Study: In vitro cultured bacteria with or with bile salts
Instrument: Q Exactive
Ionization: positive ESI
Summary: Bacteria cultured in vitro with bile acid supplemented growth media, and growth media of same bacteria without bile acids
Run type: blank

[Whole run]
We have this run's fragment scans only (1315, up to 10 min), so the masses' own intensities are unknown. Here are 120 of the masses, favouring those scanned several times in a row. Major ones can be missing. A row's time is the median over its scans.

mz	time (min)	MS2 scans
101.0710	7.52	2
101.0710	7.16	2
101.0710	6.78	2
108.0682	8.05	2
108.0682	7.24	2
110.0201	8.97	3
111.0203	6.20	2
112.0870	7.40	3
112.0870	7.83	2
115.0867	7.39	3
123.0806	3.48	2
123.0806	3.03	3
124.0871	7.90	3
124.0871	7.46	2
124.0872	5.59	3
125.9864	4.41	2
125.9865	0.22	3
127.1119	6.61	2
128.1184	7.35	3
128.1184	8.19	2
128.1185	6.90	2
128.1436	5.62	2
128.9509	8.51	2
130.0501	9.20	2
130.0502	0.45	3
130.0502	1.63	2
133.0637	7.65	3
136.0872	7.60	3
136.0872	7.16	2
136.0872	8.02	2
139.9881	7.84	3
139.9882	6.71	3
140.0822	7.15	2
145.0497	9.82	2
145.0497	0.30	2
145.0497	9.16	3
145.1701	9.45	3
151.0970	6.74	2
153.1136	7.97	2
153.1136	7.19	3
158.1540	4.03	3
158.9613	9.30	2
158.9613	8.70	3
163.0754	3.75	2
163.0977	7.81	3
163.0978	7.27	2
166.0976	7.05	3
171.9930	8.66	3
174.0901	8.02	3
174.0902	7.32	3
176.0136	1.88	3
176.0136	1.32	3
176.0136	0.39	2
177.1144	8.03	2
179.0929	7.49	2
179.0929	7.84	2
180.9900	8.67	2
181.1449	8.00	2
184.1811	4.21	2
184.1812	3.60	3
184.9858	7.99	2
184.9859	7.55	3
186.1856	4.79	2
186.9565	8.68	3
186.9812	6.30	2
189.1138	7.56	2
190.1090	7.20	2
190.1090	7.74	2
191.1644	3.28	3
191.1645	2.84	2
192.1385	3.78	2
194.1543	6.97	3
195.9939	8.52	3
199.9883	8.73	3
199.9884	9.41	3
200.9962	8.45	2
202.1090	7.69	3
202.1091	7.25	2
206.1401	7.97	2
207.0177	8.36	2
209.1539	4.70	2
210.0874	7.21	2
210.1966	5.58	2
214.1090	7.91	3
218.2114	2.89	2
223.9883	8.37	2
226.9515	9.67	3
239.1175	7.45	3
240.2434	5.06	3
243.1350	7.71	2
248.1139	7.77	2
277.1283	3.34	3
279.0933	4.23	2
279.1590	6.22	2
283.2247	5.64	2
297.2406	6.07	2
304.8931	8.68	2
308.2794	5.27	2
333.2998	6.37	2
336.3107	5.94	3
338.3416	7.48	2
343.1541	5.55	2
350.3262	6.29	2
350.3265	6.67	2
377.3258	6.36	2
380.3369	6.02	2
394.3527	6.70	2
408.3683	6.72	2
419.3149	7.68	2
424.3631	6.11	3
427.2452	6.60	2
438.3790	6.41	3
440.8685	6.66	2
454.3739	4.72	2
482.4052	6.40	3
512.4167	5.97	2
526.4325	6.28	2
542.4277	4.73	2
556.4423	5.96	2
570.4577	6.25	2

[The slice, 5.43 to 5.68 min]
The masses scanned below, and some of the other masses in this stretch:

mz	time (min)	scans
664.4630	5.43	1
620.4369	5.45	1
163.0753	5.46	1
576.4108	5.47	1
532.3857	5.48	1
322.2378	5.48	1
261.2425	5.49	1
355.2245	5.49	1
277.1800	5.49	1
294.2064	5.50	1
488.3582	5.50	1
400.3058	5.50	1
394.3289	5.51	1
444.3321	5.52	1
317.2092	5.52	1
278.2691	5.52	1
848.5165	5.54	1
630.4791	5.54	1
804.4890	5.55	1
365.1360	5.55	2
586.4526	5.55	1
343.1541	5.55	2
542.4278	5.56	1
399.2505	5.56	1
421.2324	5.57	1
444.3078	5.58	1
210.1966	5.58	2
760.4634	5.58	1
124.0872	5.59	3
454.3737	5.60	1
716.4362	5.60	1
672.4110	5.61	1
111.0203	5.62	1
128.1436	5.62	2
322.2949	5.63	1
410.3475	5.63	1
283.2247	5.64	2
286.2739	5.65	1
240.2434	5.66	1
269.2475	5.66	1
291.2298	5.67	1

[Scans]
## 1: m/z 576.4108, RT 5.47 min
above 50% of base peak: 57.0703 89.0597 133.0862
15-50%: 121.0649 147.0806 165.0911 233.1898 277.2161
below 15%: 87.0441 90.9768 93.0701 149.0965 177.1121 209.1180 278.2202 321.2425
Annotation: Tentatively Anapoe-X-114, CC(C)(C)CC(C)(C)c1ccc(OCCOCCOCCOCCOCCOCCOCCOCCO)cc1 (C30H54O9, [M+NH4]+).
Ranked candidates for C30H54O9 [M+NH4]+:
Anapoe-X-114, CC(C)(C)CC(C)(C)c1ccc(OCCOCCOCCOCCOCCOCCOCCOCCO)cc1 0.52
CCCCCCCCc1ccc(OCCOCCOCCOCCOCCOCCOCCOCCO)cc1 0.11
other 0.37
Peak assignments:
57.0703 C4H9+
87.0441 C4H7O2+
89.0597 C4H9O2+
93.0701 C7H9+
121.0649 C8H9O+
133.0862 C6H13O3+
147.0806 C10H11O+
149.0965 C10H13O+
165.0911 C10H13O2+
177.1121 C8H17O4+
209.1180 C12H17O3+
233.1898 C16H25O+
277.2161 C18H29O2+

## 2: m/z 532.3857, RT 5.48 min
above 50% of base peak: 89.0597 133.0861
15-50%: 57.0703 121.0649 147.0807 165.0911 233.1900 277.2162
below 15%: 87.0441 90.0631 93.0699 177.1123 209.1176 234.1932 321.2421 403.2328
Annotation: [M+NH4]+ of C28H50O8, probably CC(C)(C)CC(C)(C)c1ccc(OCCOCCOCCOCCOCCOCCOCCO)cc1. Class: Benzene and substituted derivatives.
Ranked candidates for C28H50O8 [M+NH4]+:
CC(C)(C)CC(C)(C)c1ccc(OCCOCCOCCOCCOCCOCCOCCO)cc1 0.77
other 0.23
Peak assignments:
57.0703 C4H9+ from *C(C)(C)C
87.0441 C4H7O2+
93.0699 C7H9+
121.0649 C8H9O+
147.0807 C10H11O+
165.0911 C10H13O2+
209.1176 C12H17O3+
233.1900 C16H25O+ from *CCOc1ccc(C(C)(C)CC(C)(C)C)cc1
277.2162 C18H29O2+ from *CCOCCOc1ccc(C(C)(C)CC(C)(C)C)cc1
403.2328 C20H35O8+ from *c1ccc(OCCOCCOCCOCCOCCOCCOCCO)cc1

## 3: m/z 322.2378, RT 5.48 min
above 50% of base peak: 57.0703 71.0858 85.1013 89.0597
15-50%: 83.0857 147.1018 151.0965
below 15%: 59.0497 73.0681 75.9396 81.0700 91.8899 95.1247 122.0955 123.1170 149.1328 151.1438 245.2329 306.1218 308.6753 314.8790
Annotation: Ion formula C19H32NO3+; adduct and structure open.
Peak assignments:
57.0703 C4H9+
59.0497 C3H7O+
71.0858 C5H11+
81.0700 C6H9+
83.0857 C6H11+
85.1013 C6H13+
123.1170 C9H15+
147.1018 C7H15O3+
149.1328 C11H17+

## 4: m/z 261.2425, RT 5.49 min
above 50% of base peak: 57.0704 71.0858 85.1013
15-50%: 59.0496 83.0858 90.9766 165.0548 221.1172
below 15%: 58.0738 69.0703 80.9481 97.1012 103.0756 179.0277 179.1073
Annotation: Best ion formula, uncertain: C15H33O3+.
Peak assignments:
57.0704 C4H9+
59.0496 C3H7O+
69.0703 C5H9+
71.0858 C5H11+
83.0858 C6H11+
85.1013 C6H13+
97.1012 C7H13+
103.0756 C5H11O2+

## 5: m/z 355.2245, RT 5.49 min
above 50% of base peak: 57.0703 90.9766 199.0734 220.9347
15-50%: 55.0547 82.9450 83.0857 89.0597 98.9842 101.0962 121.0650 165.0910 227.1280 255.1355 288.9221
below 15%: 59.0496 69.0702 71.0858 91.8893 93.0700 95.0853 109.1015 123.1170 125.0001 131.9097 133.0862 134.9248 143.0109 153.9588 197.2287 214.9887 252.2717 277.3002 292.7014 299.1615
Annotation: By mass alone: 133.0862 C6H13O3+, 123.1170 C9H15+, 121.0650 C8H9O+, 109.1015 C8H13+, 101.0962 C6H13O+, 95.0853 C7H11+, 93.0700 C7H9+, 89.0597 C4H9O2+, 83.0857 C6H11+, 71.0858 C5H11+, 69.0702 C5H9+, 59.0496 C3H7O+, 57.0703 C4H9+, 55.0547 C4H7+. Commonly read as 89.0597 (polyethylene glycol unit), though other structures fit.

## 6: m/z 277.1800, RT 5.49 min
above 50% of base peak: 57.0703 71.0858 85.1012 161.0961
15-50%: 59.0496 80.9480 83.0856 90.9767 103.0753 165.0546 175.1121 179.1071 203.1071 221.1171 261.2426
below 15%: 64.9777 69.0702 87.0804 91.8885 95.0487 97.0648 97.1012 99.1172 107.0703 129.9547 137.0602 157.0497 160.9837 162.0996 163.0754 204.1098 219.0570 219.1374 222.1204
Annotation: Ion formula C17H25O3+; adduct and structure open.
Peak assignments:
57.0703 C4H9+
59.0496 C3H7O+
69.0702 C5H9+
71.0858 C5H11+
83.0856 C6H11+
85.1012 C6H13+
87.0804 C5H11O+
95.0487 C6H7O+
97.0648 C6H9O+
97.1012 C7H13+
99.1172 C7H15+
103.0753 C5H11O2+
107.0703 C4H11O3+
137.0602 C8H9O2+
161.0961 C11H13O+
163.0754 C10H11O2+
165.0546 C9H9O3+
175.1121 C12H15O+
179.1071 C11H15O2+ (C6H10O lost)
203.1071 C13H15O2+ (C4H10O lost)
219.1374 C14H19O2+ (C3H6O lost)
221.1171 C13H17O3+ (C4H8 lost)

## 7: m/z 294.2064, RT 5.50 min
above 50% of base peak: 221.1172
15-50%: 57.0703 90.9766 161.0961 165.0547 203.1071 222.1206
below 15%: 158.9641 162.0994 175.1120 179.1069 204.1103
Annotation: Ion formula C17H28NO3+; adduct and structure open.
Peak assignments:
57.0703 C4H9+
161.0961 C11H13O+
165.0547 C9H9O3+
175.1120 C12H15O+
179.1069 C11H15O2+
221.1172 C13H17O3+ (C4H11N lost)

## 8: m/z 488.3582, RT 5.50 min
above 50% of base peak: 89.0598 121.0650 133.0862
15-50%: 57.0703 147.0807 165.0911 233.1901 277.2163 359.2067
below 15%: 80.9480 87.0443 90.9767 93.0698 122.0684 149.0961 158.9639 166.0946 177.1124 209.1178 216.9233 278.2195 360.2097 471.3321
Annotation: [M+NH4]+ of C26H46O7, probably CC(C)(C)CC(C)(C)c1ccc(OCCOCCOCCOCCOCCOCCO)cc1.
Ranked candidates for C26H46O7 [M+NH4]+:
CC(C)(C)CC(C)(C)c1ccc(OCCOCCOCCOCCOCCOCCO)cc1 0.77
other 0.23
Peak assignments:
57.0703 C4H9+ from *C(C)(C)C
87.0443 C4H7O2+
93.0698 C7H9+
121.0650 C8H9O+
147.0807 C10H11O+
149.0961 C10H13O+
165.0911 C10H13O2+
209.1178 C12H17O3+
233.1901 C16H25O+ from *CCOc1ccc(C(C)(C)CC(C)(C)C)cc1
359.2067 C18H31O7+ from *c1ccc(OCCOCCOCCOCCOCCOCCO)cc1
471.3321 C26H47O7+ (NH3 lost)

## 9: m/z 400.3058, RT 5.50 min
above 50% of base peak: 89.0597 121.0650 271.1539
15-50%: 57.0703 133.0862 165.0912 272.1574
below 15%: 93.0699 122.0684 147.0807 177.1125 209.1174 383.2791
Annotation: [M+NH4]+ of C22H38O5, probably Triton X-45(n=4), CC(C)(C)CC(C)(C)c1ccc(OCCOCCOCCOCCO)cc1. Class: Benzene and substituted derivatives.
Ranked candidates for C22H38O5 [M+NH4]+:
Triton X-45(n=4), CC(C)(C)CC(C)(C)c1ccc(OCCOCCOCCOCCO)cc1 0.79
other 0.21
Peak assignments:
57.0703 C4H9+ from *C(C)(C)C
93.0699 C7H9+
121.0650 C8H9O+
147.0807 C10H11O+
165.0912 C10H13O2+
209.1174 C12H17O3+
271.1539 C14H23O5+ from *c1ccc(OCCOCCOCCOCCO)cc1
383.2791 C22H39O5+ (NH3 lost)

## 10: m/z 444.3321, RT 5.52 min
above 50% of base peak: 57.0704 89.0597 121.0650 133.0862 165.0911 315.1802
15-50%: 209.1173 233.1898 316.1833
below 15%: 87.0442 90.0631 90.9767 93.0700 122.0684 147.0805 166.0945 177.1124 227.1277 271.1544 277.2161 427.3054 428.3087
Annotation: [M+NH4]+ of C24H42O6, probably CC(C)(C)CC(C)(C)c1ccc(OCCOCCOCCOCCOCCO)cc1.
Ranked candidates for C24H42O6 [M+NH4]+:
CC(C)(C)CC(C)(C)c1ccc(OCCOCCOCCOCCOCCO)cc1 0.76
other 0.24
Peak assignments:
57.0704 C4H9+ from *C(C)(C)C
87.0442 C4H7O2+
93.0700 C7H9+
121.0650 C8H9O+
147.0805 C10H11O+
165.0911 C10H13O2+
209.1173 C12H17O3+
227.1277 C12H19O4+
233.1898 C16H25O+ from *CCOc1ccc(C(C)(C)CC(C)(C)C)cc1
271.1544 C14H23O5+
315.1802 C16H27O6+ from *c1ccc(OCCOCCOCCOCCOCCO)cc1
427.3054 C24H43O6+ (NH3 lost)

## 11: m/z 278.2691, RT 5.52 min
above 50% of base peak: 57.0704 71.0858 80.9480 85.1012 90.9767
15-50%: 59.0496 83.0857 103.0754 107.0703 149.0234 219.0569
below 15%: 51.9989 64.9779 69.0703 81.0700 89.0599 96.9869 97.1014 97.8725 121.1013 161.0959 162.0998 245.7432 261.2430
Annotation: Likely formula C15H32O3 ([M+NH4]+, ion C15H36NO3+).
Ranked candidates for C15H32O3 [M+NH4]+:
1-[2-(2-methoxyethoxy)ethoxy]decane, CCCCCCCCCCOCCOCCOC 0.15
other 0.85
Peak assignments:
57.0704 C4H9+
59.0496 C3H7O+
69.0703 C5H9+
71.0858 C5H11+
81.0700 C6H9+
83.0857 C6H11+
85.1012 C6H13+
97.1014 C7H13+
103.0754 C5H11O2+
107.0703 C4H11O3+
121.1013 C9H13+
261.2430 C15H33O3+ (NH3 lost)

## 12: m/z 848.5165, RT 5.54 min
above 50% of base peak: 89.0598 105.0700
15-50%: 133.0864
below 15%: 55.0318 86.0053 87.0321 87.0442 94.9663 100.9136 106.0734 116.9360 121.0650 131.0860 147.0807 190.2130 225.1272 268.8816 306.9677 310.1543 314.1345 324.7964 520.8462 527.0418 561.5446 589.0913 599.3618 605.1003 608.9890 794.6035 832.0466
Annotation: Best ion formula, uncertain: C46H74NO13+.
Ranked candidates for C46H70O13 [M+NH4]+:
CC(OCCOCCOCCOCCOCCOCCOCCOCCOCCOCCOCCOCCOc1ccc(C(C)c2ccccc2)cc1)c1ccccc1 (in silico) 0.11
other 0.89
Peak assignments:
87.0442 C4H7O2+
105.0700 C8H9+
121.0650 C8H9O+
131.0860 C10H11+
147.0807 C10H11O+
225.1272 C16H17O+

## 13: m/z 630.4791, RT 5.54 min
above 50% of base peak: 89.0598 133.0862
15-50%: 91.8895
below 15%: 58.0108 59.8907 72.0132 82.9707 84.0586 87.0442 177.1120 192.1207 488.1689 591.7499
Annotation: Best ion formula, uncertain: C31H68NO11+. The call may need more than this one scan.
Ranked candidates for C31H64O11 [M+NH4]+:
CCCCCCCCCCCOCCOCCOCCOCCOCCOCCOCCOCCOCCOCCO 0.32
other 0.68
Peak assignments:
87.0442 C4H7O2+
89.0598 C4H9O2+
133.0862 C6H13O3+
177.1120 C8H17O4+

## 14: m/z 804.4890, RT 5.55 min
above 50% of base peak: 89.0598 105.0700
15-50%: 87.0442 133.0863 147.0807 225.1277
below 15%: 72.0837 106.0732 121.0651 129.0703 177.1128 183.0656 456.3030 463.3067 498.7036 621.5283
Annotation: Likely formula C44H66O12 ([M+NH4]+, ion C44H70NO12+).
Peak assignments:
87.0442 C4H7O2+
105.0700 C8H9+
121.0651 C8H9O+
129.0703 C10H9+
147.0807 C10H11O+
183.0656 C9H11O4+
225.1277 C16H17O+
463.3067 C27H43O6+

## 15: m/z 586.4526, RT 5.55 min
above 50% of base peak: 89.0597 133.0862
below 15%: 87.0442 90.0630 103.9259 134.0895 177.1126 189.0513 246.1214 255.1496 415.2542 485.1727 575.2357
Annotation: Likely formula C29H60O10 ([M+NH4]+, ion C29H64NO10+).
Ranked candidates for C29H60O10 [M+NH4]+:
CCCCCCCCCCCOCCOCCOCCOCCOCCOCCOCCOCCOCCO 0.17
CCCCCCCCCC(C)OCCOCCOCCOCCOCCOCCOCCOCCOCCO (in silico) 0.05
other 0.78
Peak assignments:
87.0442 C4H7O2+
89.0597 C4H9O2+
133.0862 C6H13O3+
177.1126 C8H17O4+
415.2542 C18H39O10+

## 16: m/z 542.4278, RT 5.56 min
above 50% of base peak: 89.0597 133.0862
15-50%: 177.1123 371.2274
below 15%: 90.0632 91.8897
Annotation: Likely formula C27H56O9 ([M+NH4]+, ion C27H60NO9+).
Ranked candidates for C27H56O9 [M+NH4]+:
CCCCCCCCCCCOCCOCCOCCOCCOCCOCCOCCOCCO 0.18
CCCCCCCCCC(C)OCCOCCOCCOCCOCCOCCOCCOCCO (in silico) 0.10
CCCCCCCCC(CC)OCCOCCOCCOCCOCCOCCOCCOCCO (in silico) 0.04
other 0.68
Peak assignments:
89.0597 C4H9O2+
133.0862 C6H13O3+
177.1123 C8H17O4+
371.2274 C16H35O9+

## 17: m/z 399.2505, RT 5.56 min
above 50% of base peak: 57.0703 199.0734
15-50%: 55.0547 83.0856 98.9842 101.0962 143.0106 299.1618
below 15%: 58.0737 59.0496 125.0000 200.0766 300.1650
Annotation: [M+H]+ of C18H39O7P: Tri(butoxyethyl)phosphate, CCCCOCCOP(=O)(OCCOCCCC)OCCOCCCC.
Ranked candidates for C18H39O7P [M+H]+:
Tri(butoxyethyl)phosphate, CCCCOCCOP(=O)(OCCOCCCC)OCCOCCCC 0.97
other 0.03
Peak assignments:
55.0547 C4H7+
57.0703 C4H9+ from *CCCC
59.0496 C3H7O+
83.0856 C6H11+
98.9842 H4O4P+
101.0962 C6H13O+ from *CCOCCCC
125.0000 C2H6O4P+
143.0106 C2H8O5P+
199.0734 C6H16O5P+
299.1618 C12H28O6P+ from *OP(=O)(OCCOCCCC)OCCOCCCC

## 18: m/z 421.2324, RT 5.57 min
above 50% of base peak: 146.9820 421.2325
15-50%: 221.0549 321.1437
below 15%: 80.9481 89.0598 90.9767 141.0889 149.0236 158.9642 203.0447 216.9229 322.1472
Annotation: Elutes with scan 17, and the two masses fit one molecule, C18H39O7P, as [M+H]+ there and [M+Na]+ here. So this ion is probably C18H39NaO7P+.
Ranked candidates for C18H39O7P [M+Na]+:
Tri(butoxyethyl)phosphate, CCCCOCCOP(=O)(OCCOCCCC)OCCOCCCC 0.17
other 0.83
Peak assignments:
89.0598 C4H9O2+
141.0889 C6H14NaO2+
146.9820 C2H5NaO4P+
203.0447 C6H13NaO4P+
221.0549 C6H15NaO5P+
321.1437 C12H27NaO6P+
421.2325 C18H39NaO7P+ precursor

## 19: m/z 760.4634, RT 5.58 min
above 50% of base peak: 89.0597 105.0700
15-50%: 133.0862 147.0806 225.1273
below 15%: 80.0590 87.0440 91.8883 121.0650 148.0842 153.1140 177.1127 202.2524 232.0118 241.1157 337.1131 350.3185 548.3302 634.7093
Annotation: By mass alone: 153.1140 C7H13N4+, 133.0862 C6H13O3+, 121.0650 C8H9O+, 105.0700 C8H9+, 89.0597 C4H9O2+, 87.0440 C4H7O2+. Commonly read as 133.0862 (polyethylene glycol unit), 89.0597 (polyethylene glycol unit), though other structures fit.

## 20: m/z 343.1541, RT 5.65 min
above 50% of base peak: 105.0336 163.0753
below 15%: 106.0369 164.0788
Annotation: Ion formula C20H23O5+; adduct and structure open. Class: Benzene and substituted derivatives.
Peak assignments:
105.0336 C7H5O+
163.0753 C10H11O2+

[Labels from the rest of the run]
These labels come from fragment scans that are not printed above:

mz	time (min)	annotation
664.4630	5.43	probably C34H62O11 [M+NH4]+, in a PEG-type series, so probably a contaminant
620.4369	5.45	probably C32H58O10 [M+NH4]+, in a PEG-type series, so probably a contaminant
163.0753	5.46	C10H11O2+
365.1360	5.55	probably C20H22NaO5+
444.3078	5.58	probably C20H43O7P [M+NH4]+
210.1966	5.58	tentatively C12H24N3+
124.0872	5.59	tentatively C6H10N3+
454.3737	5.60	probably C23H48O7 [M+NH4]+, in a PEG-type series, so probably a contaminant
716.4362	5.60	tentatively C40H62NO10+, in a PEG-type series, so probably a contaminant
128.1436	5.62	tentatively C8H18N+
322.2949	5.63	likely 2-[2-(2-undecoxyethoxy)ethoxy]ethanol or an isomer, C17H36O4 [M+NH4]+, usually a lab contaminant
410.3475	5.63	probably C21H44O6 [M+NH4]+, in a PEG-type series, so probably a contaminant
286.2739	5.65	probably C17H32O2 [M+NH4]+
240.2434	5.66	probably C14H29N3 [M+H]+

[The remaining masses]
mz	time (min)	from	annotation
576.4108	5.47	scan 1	tentatively Anapoe-X-114, C30H54O9 [M+NH4]+, usually a lab contaminant
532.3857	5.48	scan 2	likely CC(C)(C)CC(C)(C)c1ccc(OCCOCCOCCOCCOCCOCCOCCO)cc1, C28H50O8 [M+NH4]+, usually a lab contaminant
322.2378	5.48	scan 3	C19H32NO3+
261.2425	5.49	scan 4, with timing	probably [M+H]+ of the molecule that gives 278.2691 (C15H32O3), in a PEG-type series, so probably a contaminant
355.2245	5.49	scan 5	unassigned
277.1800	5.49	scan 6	C17H25O3+
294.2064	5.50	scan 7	C17H28NO3+
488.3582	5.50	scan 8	likely CC(C)(C)CC(C)(C)c1ccc(OCCOCCOCCOCCOCCOCCO)cc1, C26H46O7 [M+NH4]+, usually a lab contaminant
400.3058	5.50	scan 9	likely Triton X-45(n=4), C22H38O5 [M+NH4]+, usually a lab contaminant
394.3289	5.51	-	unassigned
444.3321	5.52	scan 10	likely CC(C)(C)CC(C)(C)c1ccc(OCCOCCOCCOCCOCCO)cc1, C24H42O6 [M+NH4]+, usually a lab contaminant
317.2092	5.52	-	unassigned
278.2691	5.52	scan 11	probably C15H32O3 [M+NH4]+, in a PEG-type series, so probably a contaminant
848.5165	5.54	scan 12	tentatively C46H74NO13+, in a PEG-type series, so probably a contaminant
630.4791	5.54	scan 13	tentatively C31H68NO11+
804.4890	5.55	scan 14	probably C44H66O12 [M+NH4]+, in a PEG-type series, so probably a contaminant
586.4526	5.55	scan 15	probably C29H60O10 [M+NH4]+
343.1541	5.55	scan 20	C20H23O5+
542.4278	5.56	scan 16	probably C27H56O9 [M+NH4]+
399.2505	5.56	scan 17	Tri(butoxyethyl)phosphate, C18H39O7P [M+H]+, usually a lab contaminant
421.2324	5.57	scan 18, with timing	probably [M+Na]+ of the molecule that gives 399.2505 (Tri(butoxyethyl)phosphate), usually a lab contaminant
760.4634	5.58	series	likely an ethoxylated polymer, one of a series with steps of C2H4O
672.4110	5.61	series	likely an ethoxylated polymer, one of a series with steps of C2H4O
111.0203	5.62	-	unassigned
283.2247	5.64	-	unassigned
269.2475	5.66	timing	probably [M+H]+ of the molecule that gives 286.2739 (C17H32O2)
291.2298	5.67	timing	probably [M+Na]+ of the molecule that gives 286.2739 (C17H32O2)

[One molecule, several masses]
- At 5.52 min, 2 masses probably come from one molecule, C15H32O3, in a PEG-type series, so probably a contaminant: 278.2691 [M+NH4]+ and 261.2425 [M+H]+.
- At 5.56 min, 2 masses probably come from one molecule, Tri(butoxyethyl)phosphate (C18H39O7P), usually a lab contaminant: 399.2505 [M+H]+ and 421.2324 [M+Na]+.
- At 5.65 min, 3 masses probably come from one molecule, C17H32O2: 286.2739 [M+NH4]+, 269.2475 [M+H]+ and 291.2298 [M+Na]+.